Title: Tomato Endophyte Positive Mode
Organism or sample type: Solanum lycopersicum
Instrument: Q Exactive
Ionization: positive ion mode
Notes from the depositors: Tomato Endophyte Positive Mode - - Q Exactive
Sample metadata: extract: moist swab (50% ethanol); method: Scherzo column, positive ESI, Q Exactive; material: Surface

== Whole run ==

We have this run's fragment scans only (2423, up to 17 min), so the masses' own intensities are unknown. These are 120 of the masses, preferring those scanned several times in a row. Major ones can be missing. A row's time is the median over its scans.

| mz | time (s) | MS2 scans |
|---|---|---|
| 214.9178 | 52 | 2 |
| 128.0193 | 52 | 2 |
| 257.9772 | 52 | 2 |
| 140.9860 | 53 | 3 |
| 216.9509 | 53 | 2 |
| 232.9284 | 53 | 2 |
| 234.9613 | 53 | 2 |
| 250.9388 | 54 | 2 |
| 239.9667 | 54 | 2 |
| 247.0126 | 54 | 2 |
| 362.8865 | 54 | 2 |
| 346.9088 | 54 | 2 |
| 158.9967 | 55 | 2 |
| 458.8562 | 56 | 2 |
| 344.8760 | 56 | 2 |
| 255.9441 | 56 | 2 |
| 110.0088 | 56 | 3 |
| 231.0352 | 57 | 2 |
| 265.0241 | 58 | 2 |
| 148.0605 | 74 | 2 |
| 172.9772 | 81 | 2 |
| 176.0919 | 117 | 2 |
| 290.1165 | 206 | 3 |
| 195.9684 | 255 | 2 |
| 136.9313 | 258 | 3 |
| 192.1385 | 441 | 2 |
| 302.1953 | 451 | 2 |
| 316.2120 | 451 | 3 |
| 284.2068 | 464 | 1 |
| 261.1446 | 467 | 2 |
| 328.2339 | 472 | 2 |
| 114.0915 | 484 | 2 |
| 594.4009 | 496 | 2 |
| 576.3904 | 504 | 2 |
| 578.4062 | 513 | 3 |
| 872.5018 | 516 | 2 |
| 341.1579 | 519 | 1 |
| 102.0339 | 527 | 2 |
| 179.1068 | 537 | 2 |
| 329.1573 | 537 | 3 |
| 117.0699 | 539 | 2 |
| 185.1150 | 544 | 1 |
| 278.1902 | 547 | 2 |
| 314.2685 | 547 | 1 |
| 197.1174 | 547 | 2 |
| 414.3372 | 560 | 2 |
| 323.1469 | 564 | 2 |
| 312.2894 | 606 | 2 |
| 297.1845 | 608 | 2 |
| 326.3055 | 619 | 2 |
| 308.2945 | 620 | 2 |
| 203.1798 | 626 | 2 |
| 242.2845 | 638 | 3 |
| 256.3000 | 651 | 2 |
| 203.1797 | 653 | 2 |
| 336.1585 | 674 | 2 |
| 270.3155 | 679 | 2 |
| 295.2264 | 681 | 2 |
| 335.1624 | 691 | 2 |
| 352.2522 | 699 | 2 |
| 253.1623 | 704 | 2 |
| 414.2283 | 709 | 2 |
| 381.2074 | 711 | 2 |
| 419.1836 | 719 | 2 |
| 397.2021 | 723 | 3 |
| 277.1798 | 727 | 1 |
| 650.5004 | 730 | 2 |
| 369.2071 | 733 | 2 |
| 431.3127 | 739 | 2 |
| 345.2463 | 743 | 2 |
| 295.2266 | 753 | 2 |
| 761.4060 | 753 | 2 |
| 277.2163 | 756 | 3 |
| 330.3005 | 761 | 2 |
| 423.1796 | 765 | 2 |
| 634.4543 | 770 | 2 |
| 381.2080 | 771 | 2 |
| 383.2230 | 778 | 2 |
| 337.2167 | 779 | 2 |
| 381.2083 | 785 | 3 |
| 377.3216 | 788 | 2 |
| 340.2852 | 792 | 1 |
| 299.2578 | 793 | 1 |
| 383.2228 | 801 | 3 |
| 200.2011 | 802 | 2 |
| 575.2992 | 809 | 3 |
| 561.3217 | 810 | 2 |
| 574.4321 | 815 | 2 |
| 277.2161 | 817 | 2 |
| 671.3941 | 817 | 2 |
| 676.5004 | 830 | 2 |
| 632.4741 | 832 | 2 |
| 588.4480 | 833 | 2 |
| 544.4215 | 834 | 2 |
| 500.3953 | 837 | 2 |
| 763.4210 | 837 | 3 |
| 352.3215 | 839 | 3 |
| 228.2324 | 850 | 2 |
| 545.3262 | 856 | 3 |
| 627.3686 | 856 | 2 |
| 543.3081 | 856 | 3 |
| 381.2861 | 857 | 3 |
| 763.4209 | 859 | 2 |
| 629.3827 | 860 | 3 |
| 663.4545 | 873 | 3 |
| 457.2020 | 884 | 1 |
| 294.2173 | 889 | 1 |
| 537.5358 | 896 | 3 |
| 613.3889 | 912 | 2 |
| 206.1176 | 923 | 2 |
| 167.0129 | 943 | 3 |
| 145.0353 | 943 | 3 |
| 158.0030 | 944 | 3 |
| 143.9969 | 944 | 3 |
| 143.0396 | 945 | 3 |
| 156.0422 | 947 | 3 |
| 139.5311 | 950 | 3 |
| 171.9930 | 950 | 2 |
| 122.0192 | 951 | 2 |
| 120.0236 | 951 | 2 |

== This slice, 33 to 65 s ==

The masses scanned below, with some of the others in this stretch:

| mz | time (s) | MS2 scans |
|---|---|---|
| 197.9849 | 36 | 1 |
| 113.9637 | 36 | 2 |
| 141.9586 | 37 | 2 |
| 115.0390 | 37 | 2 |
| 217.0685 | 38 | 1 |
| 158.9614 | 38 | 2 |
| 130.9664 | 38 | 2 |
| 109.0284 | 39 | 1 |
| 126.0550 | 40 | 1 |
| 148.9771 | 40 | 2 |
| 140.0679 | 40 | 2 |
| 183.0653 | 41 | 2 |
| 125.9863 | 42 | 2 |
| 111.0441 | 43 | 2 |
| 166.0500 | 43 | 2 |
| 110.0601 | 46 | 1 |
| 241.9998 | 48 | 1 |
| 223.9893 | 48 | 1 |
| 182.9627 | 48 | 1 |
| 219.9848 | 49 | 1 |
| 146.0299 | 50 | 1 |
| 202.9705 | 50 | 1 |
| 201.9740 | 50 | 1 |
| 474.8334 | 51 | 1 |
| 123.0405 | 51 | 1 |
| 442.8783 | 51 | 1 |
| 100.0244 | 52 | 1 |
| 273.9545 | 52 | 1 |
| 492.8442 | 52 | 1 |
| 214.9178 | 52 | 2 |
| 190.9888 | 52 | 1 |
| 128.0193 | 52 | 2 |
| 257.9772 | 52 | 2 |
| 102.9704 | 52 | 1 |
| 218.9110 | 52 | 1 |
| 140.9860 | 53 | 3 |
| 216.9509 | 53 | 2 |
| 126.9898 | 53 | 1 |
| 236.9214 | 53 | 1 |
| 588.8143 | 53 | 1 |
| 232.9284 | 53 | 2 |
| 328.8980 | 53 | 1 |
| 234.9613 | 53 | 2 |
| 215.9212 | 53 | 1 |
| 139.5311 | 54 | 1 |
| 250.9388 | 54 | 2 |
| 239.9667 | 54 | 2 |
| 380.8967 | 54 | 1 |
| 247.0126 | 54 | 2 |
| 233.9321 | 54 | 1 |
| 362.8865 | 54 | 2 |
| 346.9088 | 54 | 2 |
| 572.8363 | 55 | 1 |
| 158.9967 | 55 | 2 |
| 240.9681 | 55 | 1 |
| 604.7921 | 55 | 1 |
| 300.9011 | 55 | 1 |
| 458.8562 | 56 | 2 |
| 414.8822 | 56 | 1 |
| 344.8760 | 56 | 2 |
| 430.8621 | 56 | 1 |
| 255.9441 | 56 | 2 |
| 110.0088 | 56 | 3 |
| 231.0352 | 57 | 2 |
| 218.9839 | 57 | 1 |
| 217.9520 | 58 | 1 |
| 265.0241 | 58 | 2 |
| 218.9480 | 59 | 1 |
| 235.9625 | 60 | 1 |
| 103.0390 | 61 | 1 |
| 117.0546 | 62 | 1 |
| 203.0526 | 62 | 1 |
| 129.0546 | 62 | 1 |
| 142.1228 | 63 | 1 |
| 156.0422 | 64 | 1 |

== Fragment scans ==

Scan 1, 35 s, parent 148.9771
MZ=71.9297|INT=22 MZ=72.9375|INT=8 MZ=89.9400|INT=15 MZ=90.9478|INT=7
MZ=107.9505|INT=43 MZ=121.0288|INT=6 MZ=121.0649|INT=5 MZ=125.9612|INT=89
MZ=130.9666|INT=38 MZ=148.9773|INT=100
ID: Likely iron adduct ion: FeC2H7NO3+.

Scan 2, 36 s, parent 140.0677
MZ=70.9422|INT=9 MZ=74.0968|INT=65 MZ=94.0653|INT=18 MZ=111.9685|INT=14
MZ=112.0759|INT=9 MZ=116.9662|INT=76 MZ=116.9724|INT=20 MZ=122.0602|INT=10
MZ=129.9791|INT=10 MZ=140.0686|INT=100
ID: Reads as inorganic or metal-containing ion. A better scan would help confirm this.

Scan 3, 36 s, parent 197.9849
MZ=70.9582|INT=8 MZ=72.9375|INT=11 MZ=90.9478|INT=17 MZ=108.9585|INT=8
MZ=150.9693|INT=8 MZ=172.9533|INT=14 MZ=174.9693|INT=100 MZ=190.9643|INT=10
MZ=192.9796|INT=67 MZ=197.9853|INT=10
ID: Reads as inorganic or metal-containing ion.

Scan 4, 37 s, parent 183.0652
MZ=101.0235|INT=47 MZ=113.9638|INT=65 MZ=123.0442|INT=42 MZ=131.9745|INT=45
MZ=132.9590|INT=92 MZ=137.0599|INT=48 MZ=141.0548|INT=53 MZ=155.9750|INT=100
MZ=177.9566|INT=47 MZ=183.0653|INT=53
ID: Ion formula C9H11O4+; adduct and structure open.

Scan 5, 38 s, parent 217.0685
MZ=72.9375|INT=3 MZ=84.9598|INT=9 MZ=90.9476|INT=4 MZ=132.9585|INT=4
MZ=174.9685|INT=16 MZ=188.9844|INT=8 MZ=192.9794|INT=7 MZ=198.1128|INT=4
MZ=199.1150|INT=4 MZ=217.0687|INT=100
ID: Reads as inorganic or metal-containing ion. A better scan would help confirm this.

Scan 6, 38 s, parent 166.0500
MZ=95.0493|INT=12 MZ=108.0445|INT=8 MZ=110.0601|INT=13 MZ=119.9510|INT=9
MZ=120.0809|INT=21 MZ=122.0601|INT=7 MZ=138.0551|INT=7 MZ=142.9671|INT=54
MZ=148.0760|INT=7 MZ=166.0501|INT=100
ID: Ion C8H8NO3+, likely [M+H]+ of C8H7NO3; structure open.

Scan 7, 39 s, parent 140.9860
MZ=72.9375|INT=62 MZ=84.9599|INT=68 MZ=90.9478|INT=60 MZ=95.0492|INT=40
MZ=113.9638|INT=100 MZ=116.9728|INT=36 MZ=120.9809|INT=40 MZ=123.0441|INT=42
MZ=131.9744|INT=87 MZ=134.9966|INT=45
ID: Reads as inorganic or metal-containing ion.

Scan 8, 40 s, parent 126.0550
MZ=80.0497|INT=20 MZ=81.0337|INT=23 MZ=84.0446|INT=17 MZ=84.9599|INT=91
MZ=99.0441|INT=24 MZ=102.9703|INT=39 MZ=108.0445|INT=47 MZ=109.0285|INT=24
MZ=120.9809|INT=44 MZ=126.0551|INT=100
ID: Ion C6H8NO2+, likely [M+H]+ of C6H7NO2; structure open.

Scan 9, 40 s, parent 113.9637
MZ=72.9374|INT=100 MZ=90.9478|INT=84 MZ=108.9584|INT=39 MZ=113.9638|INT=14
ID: Likely iron adduct ion: FeC2H4NO+.

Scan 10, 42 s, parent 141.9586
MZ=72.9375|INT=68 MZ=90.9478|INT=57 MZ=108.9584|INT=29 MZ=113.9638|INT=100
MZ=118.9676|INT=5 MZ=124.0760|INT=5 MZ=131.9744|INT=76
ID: Reads as inorganic or metal-containing ion.

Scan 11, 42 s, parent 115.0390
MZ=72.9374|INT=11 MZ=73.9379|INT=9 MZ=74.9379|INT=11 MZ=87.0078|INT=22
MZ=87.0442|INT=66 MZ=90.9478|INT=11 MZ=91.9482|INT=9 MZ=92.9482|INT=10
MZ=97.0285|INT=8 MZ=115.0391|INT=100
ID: Ion C5H7O3+, likely [M+H]+ of C5H6O3; structure open. A better scan would help confirm this.
Peak assignments: 87.0078: C3H3O3+ (C2H4 lost) | 87.0442: C4H7O2+ (CO lost) | 97.0285: C5H5O2+ (H2O lost) | 115.0391: precursor
Possible structures for C5H6O3 [M+H]+ (probability): 0.08 4-hydroxy-2,3-dihydropyran-6-one, O=C1C=C(O)CCO1 | 0.04 2,3-dihydro-1,4-dioxepin-5-one, O=C1C=COCCO1 | 0.04 CC1=C(O)C(=O)CO1 | 0.84 none of these

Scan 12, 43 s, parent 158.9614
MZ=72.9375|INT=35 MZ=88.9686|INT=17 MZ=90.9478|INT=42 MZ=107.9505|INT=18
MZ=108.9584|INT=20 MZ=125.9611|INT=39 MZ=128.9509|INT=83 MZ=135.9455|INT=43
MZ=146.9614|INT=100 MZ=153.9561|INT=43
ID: Reads as salt cluster ion.

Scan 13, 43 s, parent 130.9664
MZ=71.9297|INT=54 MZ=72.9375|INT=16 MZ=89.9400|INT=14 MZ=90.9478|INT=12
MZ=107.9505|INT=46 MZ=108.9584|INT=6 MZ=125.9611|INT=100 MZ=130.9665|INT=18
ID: Reads as inorganic or metal-containing ion.

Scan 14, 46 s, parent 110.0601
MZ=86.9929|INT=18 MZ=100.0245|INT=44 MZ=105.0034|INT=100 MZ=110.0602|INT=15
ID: Ion formula C6H8NO+; adduct and structure open. A better scan would help confirm this. Some main peaks are unassigned, so the spectrum may be mixed.

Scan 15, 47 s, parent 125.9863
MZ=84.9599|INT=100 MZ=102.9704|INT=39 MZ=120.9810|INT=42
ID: Likely calcium adduct ion: CaC3H4NO2+.

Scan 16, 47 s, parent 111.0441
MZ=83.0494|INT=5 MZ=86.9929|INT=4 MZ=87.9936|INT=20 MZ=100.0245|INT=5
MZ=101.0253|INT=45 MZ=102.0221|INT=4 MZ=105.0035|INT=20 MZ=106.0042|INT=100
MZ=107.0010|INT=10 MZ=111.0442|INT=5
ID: Ion formula C6H7O2+; adduct and structure open. A better scan would help confirm this. Some main peaks are unassigned, so the spectrum may be mixed.

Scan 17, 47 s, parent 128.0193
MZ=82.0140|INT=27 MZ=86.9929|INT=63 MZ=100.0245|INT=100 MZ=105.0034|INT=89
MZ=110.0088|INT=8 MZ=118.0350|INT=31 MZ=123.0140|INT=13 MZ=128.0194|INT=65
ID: Likely magnesium adduct ion: MgC3H6NO3+.

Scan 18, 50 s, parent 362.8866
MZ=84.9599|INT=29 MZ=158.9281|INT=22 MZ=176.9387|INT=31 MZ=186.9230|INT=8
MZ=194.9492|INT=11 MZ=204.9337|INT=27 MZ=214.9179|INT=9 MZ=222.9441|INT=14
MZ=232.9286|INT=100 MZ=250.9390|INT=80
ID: Reads as inorganic or metal-containing ion.

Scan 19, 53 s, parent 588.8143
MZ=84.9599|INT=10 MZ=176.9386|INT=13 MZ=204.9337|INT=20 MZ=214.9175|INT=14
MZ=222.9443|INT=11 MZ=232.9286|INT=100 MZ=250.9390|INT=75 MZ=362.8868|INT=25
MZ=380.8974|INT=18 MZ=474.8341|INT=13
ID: Reads as inorganic or metal-containing ion.

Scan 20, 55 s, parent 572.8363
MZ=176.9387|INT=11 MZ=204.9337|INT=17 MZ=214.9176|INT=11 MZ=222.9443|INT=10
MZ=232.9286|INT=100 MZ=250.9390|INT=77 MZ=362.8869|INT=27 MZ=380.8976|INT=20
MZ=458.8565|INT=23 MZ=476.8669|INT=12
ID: Reads as inorganic or metal-containing ion.

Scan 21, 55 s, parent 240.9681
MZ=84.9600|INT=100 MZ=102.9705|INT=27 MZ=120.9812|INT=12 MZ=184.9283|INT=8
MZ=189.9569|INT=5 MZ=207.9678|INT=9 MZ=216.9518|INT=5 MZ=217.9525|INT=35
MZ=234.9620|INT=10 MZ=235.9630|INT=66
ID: Reads as inorganic or metal-containing ion.

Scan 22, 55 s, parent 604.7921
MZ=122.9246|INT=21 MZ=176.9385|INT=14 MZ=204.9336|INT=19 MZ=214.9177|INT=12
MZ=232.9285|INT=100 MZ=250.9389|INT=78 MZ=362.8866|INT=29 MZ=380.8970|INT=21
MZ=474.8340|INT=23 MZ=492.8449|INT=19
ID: Reads as inorganic or metal-containing ion.

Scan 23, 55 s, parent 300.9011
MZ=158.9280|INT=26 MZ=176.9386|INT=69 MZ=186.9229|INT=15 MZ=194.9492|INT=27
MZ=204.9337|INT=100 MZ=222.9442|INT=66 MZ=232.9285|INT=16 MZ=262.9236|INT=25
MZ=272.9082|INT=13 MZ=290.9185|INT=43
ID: Reads as inorganic or metal-containing ion.

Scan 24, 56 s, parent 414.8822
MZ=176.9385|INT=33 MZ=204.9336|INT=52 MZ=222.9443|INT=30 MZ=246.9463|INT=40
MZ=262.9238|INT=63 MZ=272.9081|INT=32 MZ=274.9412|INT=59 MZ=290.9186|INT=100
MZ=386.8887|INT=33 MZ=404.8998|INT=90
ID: Reads as inorganic or metal-containing ion.

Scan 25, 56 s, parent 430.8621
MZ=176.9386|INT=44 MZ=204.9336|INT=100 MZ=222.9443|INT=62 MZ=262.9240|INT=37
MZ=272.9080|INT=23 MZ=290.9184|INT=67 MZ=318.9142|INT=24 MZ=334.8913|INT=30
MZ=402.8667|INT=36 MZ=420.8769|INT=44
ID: Reads as inorganic or metal-containing ion.

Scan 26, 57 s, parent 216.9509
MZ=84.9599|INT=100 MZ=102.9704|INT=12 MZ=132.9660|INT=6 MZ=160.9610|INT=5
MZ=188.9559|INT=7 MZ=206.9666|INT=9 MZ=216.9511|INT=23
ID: Reads as inorganic or metal-containing ion.

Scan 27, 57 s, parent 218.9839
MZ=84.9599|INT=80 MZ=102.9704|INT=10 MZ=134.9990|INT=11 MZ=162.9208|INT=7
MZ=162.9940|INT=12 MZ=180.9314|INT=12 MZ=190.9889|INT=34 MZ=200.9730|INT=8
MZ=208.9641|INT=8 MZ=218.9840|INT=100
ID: Reads as inorganic or metal-containing ion.

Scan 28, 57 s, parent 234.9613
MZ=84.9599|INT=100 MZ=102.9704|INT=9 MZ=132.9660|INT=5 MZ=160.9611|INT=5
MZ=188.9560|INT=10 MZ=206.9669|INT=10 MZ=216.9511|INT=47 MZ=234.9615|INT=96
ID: Reads as inorganic or metal-containing ion.

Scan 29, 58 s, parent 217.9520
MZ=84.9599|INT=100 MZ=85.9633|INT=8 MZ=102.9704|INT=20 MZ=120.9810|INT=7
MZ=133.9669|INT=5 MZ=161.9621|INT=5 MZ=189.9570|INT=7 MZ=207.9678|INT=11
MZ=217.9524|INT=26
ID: Reads as inorganic or metal-containing ion.

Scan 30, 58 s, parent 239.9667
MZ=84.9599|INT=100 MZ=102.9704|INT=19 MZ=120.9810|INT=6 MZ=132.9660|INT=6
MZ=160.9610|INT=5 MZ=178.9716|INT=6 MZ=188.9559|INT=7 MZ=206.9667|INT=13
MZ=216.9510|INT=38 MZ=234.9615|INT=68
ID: Reads as inorganic or metal-containing ion.

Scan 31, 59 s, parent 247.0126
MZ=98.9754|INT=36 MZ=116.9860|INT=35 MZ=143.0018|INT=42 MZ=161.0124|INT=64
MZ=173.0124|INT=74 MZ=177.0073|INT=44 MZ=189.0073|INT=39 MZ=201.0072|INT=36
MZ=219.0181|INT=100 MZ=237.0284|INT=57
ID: Reads as metal adduct ion.

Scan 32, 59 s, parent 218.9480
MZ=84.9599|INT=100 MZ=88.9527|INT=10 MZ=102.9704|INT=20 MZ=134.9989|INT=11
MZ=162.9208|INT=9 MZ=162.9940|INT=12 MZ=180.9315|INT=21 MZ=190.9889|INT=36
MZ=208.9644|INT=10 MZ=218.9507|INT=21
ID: Reads as inorganic or metal-containing ion.

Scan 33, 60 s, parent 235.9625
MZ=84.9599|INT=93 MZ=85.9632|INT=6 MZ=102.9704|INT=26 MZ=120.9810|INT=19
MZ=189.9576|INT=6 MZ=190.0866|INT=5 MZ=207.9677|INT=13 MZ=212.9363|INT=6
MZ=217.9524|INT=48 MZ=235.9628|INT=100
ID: Reads as inorganic or metal-containing ion.

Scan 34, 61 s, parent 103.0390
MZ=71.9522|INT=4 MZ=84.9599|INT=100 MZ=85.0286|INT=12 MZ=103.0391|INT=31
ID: Ion C4H7O3+, likely [M+H]+ of C4H6O3; structure open. Some main peaks are unassigned, so the spectrum may be mixed.

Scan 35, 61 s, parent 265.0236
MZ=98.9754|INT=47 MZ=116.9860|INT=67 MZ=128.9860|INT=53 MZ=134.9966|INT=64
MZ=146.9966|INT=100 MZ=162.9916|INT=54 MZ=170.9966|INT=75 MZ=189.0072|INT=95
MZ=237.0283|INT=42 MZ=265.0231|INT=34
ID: Likely calcium adduct ion: CaC7H13O8+.

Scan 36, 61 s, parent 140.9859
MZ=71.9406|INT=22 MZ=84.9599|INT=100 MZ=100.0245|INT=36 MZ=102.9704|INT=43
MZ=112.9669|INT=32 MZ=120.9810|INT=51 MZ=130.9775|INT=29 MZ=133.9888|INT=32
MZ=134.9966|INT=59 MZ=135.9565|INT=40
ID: Reads as inorganic or metal-containing ion.

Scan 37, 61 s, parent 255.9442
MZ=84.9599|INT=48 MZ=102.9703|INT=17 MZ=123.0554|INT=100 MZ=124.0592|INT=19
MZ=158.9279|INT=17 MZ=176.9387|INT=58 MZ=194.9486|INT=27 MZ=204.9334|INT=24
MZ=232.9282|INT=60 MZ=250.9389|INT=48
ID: Reads as inorganic or metal-containing ion.

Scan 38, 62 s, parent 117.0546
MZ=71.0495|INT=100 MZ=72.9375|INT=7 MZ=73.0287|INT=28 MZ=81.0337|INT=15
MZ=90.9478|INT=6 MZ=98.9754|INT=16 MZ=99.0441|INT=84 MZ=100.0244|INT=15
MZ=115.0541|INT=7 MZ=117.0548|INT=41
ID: Ion C5H9O3+, likely [M+H]+ of C5H8O3; structure open.
Peak assignments: 71.0495: C4H7O+ (CH2O2 lost) | 73.0287: C3H5O2+ (C2H4O lost) | 81.0337: C5H5O+ (2 H2O lost) | 99.0441: C5H7O2+ (H2O lost) | 117.0548: precursor

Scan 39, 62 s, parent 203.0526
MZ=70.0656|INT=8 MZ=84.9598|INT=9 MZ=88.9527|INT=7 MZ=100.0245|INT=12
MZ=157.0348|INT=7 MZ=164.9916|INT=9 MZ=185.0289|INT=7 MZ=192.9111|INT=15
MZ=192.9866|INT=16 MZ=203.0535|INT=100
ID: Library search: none. No formula scored well.

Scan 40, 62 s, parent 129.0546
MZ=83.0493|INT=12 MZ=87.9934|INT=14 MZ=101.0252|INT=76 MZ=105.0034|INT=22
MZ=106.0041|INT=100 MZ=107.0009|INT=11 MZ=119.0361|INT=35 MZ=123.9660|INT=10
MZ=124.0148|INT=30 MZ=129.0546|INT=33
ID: Ion formula C6H9O3+; adduct and structure open. A better scan would help confirm this. Some main peaks are unassigned, so the spectrum may be mixed.

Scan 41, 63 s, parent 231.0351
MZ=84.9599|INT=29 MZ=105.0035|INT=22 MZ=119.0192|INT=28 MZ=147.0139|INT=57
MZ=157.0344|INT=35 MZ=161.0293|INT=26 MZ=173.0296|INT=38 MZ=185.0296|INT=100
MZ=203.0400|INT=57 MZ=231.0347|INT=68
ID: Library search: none. No formula scored well. Mass differences fit CO to 203.0400, CH2O2 to 185.0296, C2H2O3 to 157.0344.

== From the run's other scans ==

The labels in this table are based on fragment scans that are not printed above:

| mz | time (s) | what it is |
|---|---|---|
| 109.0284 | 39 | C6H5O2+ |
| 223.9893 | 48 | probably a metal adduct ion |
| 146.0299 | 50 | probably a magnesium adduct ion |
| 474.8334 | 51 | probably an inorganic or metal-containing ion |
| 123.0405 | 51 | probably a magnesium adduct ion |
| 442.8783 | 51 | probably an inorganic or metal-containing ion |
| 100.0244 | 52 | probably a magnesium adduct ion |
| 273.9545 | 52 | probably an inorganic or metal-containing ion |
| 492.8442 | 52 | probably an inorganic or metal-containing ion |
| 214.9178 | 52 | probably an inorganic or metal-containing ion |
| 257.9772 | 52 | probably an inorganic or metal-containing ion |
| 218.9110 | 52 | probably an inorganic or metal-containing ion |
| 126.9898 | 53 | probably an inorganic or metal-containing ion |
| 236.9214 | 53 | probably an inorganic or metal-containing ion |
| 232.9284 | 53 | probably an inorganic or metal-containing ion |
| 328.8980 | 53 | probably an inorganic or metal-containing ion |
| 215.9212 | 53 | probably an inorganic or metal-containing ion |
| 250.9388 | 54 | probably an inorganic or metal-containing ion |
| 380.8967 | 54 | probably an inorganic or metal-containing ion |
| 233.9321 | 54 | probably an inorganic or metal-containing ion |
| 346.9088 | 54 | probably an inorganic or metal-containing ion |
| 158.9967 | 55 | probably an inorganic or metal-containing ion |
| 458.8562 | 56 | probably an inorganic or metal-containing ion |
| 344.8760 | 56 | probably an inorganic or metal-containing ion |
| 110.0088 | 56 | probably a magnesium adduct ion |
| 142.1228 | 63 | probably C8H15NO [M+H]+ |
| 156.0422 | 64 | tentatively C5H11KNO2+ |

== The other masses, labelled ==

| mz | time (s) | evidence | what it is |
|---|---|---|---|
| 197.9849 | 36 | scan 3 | probably an inorganic or metal-containing ion |
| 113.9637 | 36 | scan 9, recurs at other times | probably an iron adduct ion (perhaps background, or a peak's tail) |
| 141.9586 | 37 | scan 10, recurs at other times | probably an inorganic or metal-containing ion (perhaps background, or a peak's tail) |
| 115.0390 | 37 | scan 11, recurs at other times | probably C5H6O3 [M+H]+ (perhaps background, or a peak's tail) |
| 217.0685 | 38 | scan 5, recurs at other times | probably an inorganic or metal-containing ion (perhaps background, or a peak's tail) |
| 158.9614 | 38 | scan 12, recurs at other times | probably a salt cluster ion (perhaps background, or a peak's tail) |
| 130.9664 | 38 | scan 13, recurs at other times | probably an inorganic or metal-containing ion (perhaps background, or a peak's tail) |
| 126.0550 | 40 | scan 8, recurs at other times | probably C6H7NO2 [M+H]+ (perhaps background, or a peak's tail) |
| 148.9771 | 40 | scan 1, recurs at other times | probably an iron adduct ion (perhaps background, or a peak's tail) |
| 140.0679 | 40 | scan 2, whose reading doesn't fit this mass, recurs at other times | unknown (perhaps background, or a peak's tail) |
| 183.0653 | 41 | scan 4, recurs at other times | probably C9H11O4+ (perhaps background, or a peak's tail) |
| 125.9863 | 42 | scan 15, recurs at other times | probably a calcium adduct ion (perhaps background, or a peak's tail) |
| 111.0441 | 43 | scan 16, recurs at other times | probably C6H7O2+ (the spectrum may be mixed) (perhaps background, or a peak's tail) |
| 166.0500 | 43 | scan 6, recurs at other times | probably C8H7NO3 [M+H]+ (perhaps background, or a peak's tail) |
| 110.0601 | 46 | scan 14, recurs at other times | probably C6H8NO+ (the spectrum may be mixed) (perhaps background, or a peak's tail) |
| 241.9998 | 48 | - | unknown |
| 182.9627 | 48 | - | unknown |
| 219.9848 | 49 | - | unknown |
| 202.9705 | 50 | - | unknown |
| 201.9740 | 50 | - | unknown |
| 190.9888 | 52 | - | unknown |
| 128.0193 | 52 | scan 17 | probably a magnesium adduct ion |
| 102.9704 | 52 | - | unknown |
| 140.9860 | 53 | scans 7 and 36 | probably an inorganic or metal-containing ion |
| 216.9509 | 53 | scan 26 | probably an inorganic or metal-containing ion |
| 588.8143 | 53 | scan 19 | probably an inorganic or metal-containing ion |
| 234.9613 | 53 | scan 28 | probably an inorganic or metal-containing ion |
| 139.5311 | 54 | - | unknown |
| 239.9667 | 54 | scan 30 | probably an inorganic or metal-containing ion |
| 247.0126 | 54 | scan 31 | probably a metal adduct ion |
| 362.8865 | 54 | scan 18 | probably an inorganic or metal-containing ion |
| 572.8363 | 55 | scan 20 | probably an inorganic or metal-containing ion |
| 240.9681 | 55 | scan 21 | probably an inorganic or metal-containing ion |
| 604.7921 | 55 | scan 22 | probably an inorganic or metal-containing ion |
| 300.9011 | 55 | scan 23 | probably an inorganic or metal-containing ion |
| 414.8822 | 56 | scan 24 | probably an inorganic or metal-containing ion |
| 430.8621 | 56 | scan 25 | probably an inorganic or metal-containing ion |
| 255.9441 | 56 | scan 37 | probably an inorganic or metal-containing ion |
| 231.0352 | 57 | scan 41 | unknown |
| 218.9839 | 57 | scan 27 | probably an inorganic or metal-containing ion |
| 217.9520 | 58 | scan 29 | probably an inorganic or metal-containing ion |
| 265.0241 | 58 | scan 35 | probably a calcium adduct ion |
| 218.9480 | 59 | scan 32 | probably an inorganic or metal-containing ion |
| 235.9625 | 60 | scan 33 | probably an inorganic or metal-containing ion |
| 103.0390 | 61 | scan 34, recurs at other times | probably C4H6O3 [M+H]+ (the spectrum may be mixed) (perhaps background, or a peak's tail) |
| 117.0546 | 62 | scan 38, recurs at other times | probably C5H8O3 [M+H]+ (perhaps background, or a peak's tail) |
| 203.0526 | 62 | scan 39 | unknown |
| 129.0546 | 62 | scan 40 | probably C6H9O3+ (the spectrum may be mixed) |